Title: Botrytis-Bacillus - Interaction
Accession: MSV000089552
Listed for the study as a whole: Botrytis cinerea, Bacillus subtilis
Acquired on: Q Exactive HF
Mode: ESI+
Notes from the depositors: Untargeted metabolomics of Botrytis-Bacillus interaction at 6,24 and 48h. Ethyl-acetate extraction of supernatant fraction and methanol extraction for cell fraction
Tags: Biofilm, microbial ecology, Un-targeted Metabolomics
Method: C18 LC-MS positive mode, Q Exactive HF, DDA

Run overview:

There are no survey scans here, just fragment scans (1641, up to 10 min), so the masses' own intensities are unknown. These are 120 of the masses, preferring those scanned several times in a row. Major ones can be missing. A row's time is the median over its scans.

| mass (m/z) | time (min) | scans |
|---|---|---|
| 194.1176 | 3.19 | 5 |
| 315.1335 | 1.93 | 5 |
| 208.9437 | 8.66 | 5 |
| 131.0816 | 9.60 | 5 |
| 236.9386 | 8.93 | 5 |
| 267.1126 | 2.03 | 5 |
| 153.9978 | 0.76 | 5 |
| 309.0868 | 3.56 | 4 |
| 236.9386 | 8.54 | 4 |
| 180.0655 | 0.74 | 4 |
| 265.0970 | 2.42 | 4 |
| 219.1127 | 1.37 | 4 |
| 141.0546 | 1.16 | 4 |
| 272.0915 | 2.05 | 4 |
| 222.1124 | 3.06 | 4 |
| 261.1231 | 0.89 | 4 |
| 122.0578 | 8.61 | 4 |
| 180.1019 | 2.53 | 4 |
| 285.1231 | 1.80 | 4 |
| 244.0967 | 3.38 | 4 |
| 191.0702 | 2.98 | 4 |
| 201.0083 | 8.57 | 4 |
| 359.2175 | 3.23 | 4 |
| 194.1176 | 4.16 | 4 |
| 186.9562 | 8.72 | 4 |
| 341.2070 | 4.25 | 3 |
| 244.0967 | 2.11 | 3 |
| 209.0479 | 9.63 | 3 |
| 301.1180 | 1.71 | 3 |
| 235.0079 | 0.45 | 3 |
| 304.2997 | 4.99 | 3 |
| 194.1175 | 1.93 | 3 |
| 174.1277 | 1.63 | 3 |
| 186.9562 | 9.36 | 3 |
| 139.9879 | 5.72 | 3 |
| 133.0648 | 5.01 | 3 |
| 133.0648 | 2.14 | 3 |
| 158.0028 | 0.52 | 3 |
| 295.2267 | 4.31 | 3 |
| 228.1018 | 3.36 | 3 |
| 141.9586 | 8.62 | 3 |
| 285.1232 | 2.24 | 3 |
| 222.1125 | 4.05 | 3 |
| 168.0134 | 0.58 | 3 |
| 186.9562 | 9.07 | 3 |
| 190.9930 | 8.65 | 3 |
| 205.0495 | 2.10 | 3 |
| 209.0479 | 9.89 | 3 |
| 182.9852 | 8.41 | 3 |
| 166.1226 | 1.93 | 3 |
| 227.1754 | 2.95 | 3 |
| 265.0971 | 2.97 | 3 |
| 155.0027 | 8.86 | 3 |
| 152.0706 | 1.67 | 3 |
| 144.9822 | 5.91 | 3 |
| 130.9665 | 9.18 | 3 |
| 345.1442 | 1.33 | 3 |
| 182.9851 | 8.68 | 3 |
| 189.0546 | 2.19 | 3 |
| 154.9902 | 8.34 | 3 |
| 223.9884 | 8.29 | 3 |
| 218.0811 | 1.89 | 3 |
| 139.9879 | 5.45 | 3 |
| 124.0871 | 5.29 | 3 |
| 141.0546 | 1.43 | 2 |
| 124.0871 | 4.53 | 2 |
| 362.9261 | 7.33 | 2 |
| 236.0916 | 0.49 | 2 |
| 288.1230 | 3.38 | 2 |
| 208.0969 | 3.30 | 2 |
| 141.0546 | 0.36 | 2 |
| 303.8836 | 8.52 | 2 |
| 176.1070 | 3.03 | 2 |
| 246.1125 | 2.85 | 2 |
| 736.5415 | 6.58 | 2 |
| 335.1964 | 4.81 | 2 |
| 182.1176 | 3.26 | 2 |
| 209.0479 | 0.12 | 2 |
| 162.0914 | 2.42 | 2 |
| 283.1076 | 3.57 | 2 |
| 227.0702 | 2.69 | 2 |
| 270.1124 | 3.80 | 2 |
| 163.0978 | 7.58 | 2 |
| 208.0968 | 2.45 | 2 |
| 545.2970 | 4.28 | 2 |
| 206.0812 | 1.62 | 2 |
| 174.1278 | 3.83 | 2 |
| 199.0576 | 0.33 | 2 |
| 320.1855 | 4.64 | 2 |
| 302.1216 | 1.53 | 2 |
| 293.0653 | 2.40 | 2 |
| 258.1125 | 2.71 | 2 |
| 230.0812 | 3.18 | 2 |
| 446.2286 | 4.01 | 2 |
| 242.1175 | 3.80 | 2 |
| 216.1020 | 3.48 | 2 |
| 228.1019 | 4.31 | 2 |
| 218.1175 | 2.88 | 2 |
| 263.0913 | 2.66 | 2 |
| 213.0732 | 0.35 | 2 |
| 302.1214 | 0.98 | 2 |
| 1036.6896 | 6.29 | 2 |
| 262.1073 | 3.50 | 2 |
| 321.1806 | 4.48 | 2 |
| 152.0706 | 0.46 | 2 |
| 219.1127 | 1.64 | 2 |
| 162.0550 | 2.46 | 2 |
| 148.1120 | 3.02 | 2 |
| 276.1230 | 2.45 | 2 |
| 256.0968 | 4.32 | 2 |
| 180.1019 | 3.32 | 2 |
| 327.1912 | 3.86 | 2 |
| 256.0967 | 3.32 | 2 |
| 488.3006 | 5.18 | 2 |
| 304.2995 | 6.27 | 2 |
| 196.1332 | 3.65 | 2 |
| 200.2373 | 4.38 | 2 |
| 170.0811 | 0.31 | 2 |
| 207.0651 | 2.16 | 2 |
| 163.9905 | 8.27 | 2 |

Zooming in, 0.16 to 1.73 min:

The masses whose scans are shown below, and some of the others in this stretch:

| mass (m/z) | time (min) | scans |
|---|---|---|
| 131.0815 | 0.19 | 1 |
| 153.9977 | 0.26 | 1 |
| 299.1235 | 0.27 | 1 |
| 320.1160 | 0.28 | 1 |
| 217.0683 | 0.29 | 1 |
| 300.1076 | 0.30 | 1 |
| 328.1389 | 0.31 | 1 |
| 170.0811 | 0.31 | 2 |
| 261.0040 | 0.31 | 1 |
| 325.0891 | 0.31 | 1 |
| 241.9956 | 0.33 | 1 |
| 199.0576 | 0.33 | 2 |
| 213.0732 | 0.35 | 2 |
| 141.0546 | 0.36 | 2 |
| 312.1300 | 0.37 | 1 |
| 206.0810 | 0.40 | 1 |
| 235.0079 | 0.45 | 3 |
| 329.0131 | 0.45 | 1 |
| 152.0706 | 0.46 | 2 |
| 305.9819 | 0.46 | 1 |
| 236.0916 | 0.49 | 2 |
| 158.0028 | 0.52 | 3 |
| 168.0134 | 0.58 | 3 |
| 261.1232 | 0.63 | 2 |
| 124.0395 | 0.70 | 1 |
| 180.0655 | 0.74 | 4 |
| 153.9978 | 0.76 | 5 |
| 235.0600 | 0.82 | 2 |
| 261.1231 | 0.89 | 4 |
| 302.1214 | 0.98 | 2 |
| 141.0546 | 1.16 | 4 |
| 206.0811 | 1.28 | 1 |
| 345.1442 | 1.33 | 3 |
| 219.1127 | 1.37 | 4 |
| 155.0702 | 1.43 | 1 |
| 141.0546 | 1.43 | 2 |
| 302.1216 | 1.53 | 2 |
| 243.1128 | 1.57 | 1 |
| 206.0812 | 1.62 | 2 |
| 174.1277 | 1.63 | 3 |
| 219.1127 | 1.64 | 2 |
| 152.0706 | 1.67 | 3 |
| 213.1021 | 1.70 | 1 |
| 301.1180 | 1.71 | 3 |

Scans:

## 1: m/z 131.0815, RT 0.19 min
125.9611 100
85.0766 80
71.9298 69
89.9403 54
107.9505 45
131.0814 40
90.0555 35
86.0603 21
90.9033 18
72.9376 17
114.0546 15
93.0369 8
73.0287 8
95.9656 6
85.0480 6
Ion formula probably C5H11N2O2+. Much of the strong signal is not assigned to this ion.

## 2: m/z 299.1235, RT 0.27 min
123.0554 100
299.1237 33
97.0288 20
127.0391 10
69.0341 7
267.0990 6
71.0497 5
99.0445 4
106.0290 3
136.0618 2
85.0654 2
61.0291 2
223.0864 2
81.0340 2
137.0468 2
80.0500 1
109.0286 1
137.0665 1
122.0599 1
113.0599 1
C13H19N2O6+; most likely C13H19N2O6 as [M]+. No structure assigned. Class: Organooxygen compounds.
Structure candidates for C13H19N2O6 [M]+, most likely first: COC1OC(C[n+]2cccc(C(N)=O)c2)C(O)C(O)C1O (in silico): 0.16; COC1OC(CO)C(O)C(O)C1[n+]1cccc(C(N)=O)c1 (in silico): 0.04; other: 0.80
Peak assignments: 69.0341 C4H5O+; 71.0497 C4H7O+; 97.0288 C5H5O2+; 123.0554 C6H7N2O+; 127.0391 C6H7O3+; 267.0990 C12H15N2O5+ (loss of CH4O); 299.1237 C13H19N2O6+ precursor

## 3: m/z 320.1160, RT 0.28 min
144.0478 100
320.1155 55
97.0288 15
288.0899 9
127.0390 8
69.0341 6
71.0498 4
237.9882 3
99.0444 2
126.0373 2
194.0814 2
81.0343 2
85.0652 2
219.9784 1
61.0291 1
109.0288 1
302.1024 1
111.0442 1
Best formula C13H21NO6S as [M+H]+; not identified further.
Peak assignments: 69.0341 C4H5O+; 97.0288 C5H5O2+; 127.0390 C6H7O3+; 144.0478 C6H10NOS+; 288.0899 C12H18NO5S+ (loss of CH4O); 320.1155 C13H22NO6S+ precursor

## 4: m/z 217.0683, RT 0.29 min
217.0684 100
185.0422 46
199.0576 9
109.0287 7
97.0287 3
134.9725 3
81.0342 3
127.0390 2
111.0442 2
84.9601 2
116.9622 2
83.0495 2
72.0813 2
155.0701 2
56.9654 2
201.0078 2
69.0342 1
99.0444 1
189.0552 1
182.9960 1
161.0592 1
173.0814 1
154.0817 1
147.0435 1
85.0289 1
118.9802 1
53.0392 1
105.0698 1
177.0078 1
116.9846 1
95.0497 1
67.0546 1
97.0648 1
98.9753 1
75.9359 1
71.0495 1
C7H14NaO6+; most likely C7H14O6 as [M+Na]+. No structure assigned.
Peak assignments: 81.0342 C5H5O+; 83.0495 C5H7O+; 97.0287 C5H5O2+; 109.0287 C6H5O2+; 111.0442 C6H7O2+; 127.0390 C6H7O3+; 185.0422 C6H10NaO5+ (loss of CH4O); 199.0576 C7H12NaO5+ (loss of H2O); 217.0684 C7H14NaO6+ precursor

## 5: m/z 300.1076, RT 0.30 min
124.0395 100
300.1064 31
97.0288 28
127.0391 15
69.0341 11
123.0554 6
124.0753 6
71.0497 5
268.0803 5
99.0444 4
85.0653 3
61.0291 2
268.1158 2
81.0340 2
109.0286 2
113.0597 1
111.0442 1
The ion is C13H18NO7+.
Structure candidates for C13H17NO7 [M+H]+, most likely first: COC1OC(COC(=O)c2ccccn2)C(O)C(O)C1O: 0.07; COC1OC(COC(=O)c2cccnc2)C(O)C(O)C1O (in silico): 0.04; other: 0.89
Peak assignments: 69.0341 C4H5O+; 71.0497 C4H7O+; 97.0288 C5H5O2+; 124.0395 C6H6NO2+; 124.0753 C7H10NO+; 127.0391 C6H7O3+; 300.1064 C13H18NO7+ precursor

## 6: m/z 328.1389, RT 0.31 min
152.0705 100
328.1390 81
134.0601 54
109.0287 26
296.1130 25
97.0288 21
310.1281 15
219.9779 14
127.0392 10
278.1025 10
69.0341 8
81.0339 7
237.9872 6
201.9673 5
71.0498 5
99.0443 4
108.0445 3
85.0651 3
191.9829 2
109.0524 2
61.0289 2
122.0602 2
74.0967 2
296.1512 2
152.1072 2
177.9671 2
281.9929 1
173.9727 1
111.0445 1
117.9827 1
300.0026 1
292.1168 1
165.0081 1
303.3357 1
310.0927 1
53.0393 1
The ion is C15H22NO7+.
Peak assignments: 69.0341 C4H5O+; 71.0498 C4H7O+; 81.0339 C5H5O+; 97.0288 C5H5O2+; 99.0443 C5H7O2+; 109.0287 C6H5O2+; 127.0392 C6H7O3+; 134.0601 C8H8NO+; 152.0705 C8H10NO2+; 278.1025 C14H16NO5+; 296.1130 C14H18NO6+ (loss of CH4O); 328.1390 C15H22NO7+ precursor

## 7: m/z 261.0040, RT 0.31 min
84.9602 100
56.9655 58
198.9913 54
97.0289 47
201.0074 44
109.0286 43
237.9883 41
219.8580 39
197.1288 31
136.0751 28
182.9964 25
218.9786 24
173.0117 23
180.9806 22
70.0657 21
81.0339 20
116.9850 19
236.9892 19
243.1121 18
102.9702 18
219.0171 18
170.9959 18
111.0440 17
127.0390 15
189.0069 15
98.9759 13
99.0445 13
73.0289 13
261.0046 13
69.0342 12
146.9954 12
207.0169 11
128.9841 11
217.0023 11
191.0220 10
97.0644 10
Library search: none. No confident formula.

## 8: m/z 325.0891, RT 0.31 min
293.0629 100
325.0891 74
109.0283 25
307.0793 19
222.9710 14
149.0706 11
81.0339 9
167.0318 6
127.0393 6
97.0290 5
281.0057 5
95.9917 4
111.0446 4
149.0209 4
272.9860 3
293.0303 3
C13H18NaO8+; most likely C13H18O8 as [M+Na]+. No structure assigned.
Peak assignments: 81.0339 C5H5O+; 97.0290 C5H5O2+; 109.0283 C6H5O2+; 111.0446 C6H7O2+; 127.0393 C6H7O3+; 167.0318 C6H8NaO4+; 293.0629 C12H14NaO7+ (loss of CH4O); 307.0793 C13H16NaO7+ (loss of H2O); 325.0891 C13H18NaO8+ precursor

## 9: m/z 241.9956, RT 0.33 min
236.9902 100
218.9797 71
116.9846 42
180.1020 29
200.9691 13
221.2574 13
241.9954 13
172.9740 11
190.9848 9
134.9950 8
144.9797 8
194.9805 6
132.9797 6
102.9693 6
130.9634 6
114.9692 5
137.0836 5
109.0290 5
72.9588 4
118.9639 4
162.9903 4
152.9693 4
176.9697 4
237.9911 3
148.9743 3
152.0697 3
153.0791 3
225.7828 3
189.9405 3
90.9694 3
Likely inorganic or metal-containing ion.

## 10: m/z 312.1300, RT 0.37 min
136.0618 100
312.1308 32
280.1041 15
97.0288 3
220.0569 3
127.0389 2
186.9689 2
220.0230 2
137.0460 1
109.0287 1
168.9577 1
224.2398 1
C12H18N5O5+; most likely C12H17N5O5 as [M+H]+. No structure assigned.
Peak assignments: 136.0618 C5H6N5+; 280.1041 C11H14N5O4+ (loss of CH4O); 312.1308 C12H18N5O5+ precursor

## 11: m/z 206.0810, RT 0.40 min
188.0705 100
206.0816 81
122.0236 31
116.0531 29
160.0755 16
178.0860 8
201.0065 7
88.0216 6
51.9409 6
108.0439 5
C11H12NO3+; most likely C11H11NO3 as [M+H]+. No structure assigned.
Structure candidates for C11H11NO3 [M+H]+, most likely first: C#CCCC(=O)Nc1c(O)cccc1O (in silico): 0.14; 3-[(4-hydroxyanilino)methylidene]oxolan-2-one, O=C1OCCC1=CNc1ccc(O)cc1: 0.05; other: 0.81
Peak assignments: 108.0439 C6H6NO+ (loss of C5H6O2); 122.0236 C6H4NO2+ (loss of C5H8O); 160.0755 C10H10NO+ (loss of CH2O2); 178.0860 C10H12NO2+ (loss of CO); 188.0705 C11H10NO2+ (loss of H2O); 206.0816 C11H12NO3+ precursor

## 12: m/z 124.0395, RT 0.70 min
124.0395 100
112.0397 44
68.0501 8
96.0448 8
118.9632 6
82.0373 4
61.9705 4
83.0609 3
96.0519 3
The ion is C6H6NO2+.
Structure candidates for C6H5NO2 [M+H]+, most likely first: 5-hydroxypyridine-2-carbaldehyde, O=Cc1ccc(O)cn1: 0.10; 3-hydroxypyridine-2-carbaldehyde, O=Cc1ncccc1O: 0.04; 4-oxo-1H-pyridine-2-carbaldehyde, O=Cc1cc(=O)cc[nH]1: 0.04; [1,3]dioxolo[4,5-b]pyridine, c1cnc2c(c1)OCO2: 0.04; other: 0.78
Peak assignments: 68.0501 C4H6N+ (loss of C2O2); 96.0448 C5H6NO+ (loss of CO); 124.0395 C6H6NO2+ precursor

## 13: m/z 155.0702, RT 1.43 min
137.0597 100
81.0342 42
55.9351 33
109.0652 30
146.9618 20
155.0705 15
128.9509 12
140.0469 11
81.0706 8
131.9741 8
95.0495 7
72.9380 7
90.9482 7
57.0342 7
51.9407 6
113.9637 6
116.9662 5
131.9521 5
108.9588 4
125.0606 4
C8H11O3+; most likely C8H10O3 as [M+H]+. No structure assigned.
Peak assignments: 57.0342 C3H5O+ (loss of C5H6O2); 81.0342 C5H5O+ (loss of C3H6O2); 81.0706 C6H9+ (loss of C2H2O3); 95.0495 C6H7O+ (loss of C2H4O2); 109.0652 C7H9O+ (loss of CH2O2); 137.0597 C8H9O2+ (loss of H2O); 140.0469 C7H8O3+•; 155.0705 C8H11O3+ precursor

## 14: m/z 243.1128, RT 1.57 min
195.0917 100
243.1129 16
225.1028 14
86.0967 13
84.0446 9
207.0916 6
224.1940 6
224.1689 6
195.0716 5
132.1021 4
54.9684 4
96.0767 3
C14H15N2O2+; most likely C14H14N2O2 as [M+H]+. No structure assigned.
Structure candidates for C14H14N2O2 [M+H]+, most likely first: Fusarindole C, OCCC(O)c1nccc2c1[nH]c1ccccc12: 0.48; [3-(hydroxymethyl)-9-methylpyrido[3,4-b]indol-4-yl]methanol, Cn1c2ccccc2c2c(CO)c(CO)ncc21: 0.03; other: 0.49
Peak assignments: 84.0446 C4H6NO+; 195.0917 C13H11N2+ (loss of CH4O2); 207.0916 C14H11N2+ (loss of 2 H2O); 225.1028 C14H13N2O+ (loss of H2O); 243.1129 C14H15N2O2+ precursor

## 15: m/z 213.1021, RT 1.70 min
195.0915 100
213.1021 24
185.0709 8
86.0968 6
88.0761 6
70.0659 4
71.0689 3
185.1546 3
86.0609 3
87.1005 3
C13H13N2O+; most likely C13H12N2O as [M+H]+. No structure assigned.
Structure candidates for C13H12N2O [M+H]+, most likely first: Cordysinin C, CC(O)c1nccc2c1[nH]c1ccccc12: 0.17; 2-(9H-beta-Carbolin-1-yl)ethanol, OCCc1nccc2c1[nH]c1ccccc12: 0.05; 1-(9H-pyrido[3,4-b]indol-3-yl)ethanol, CC(O)c1cc2c(cn1)[nH]c1ccccc12: 0.03; other: 0.75
Peak assignments: 70.0659 C4H8N+; 185.0709 C11H9N2O+ (loss of C2H4); 195.0915 C13H11N2+ (loss of H2O); 213.1021 C13H13N2O+ precursor

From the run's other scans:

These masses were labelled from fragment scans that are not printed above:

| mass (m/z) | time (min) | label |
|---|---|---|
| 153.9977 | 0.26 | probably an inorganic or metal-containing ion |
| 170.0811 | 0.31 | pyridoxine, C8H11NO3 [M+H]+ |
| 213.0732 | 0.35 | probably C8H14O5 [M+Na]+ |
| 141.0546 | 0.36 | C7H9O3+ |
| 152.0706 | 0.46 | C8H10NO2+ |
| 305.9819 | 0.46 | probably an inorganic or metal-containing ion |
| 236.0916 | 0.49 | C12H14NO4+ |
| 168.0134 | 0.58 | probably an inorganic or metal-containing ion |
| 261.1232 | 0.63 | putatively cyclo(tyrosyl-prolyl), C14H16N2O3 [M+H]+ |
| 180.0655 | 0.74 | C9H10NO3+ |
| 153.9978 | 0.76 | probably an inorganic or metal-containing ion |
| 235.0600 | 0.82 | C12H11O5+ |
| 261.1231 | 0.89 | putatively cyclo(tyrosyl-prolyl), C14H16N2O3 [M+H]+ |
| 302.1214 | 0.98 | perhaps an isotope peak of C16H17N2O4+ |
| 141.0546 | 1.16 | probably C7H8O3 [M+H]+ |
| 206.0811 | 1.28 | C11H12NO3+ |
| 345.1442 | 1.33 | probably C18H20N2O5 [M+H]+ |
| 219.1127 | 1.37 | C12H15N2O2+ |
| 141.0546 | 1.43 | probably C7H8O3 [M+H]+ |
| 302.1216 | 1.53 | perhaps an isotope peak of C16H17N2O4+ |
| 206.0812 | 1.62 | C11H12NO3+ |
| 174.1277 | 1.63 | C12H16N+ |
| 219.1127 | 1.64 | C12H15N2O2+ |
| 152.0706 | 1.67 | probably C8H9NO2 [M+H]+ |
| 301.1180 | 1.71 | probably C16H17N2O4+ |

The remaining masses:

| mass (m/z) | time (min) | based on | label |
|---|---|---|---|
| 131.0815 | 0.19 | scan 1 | tentatively C5H11N2O2+ (the spectrum may be mixed) |
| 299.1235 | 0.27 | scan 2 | probably C13H19N2O6 [M]+ |
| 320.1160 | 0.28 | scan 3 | probably C13H21NO6S [M+H]+ |
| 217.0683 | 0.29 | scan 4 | probably C7H14O6 [M+Na]+ |
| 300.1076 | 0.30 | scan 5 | C13H18NO7+ |
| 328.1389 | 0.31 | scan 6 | C15H22NO7+ |
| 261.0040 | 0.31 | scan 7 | no label |
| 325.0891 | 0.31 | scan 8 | probably C13H18O8 [M+Na]+ |
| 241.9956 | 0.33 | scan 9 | probably an inorganic or metal-containing ion |
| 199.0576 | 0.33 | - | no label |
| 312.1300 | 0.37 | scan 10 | probably C12H17N5O5 [M+H]+ |
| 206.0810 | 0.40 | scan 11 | probably C11H11NO3 [M+H]+ |
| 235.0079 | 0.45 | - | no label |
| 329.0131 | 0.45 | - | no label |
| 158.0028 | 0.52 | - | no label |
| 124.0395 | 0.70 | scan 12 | C6H6NO2+ |
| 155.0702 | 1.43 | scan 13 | probably C8H10O3 [M+H]+ |
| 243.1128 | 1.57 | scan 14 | probably C14H14N2O2 [M+H]+ |
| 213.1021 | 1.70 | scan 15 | probably C13H12N2O [M+H]+ |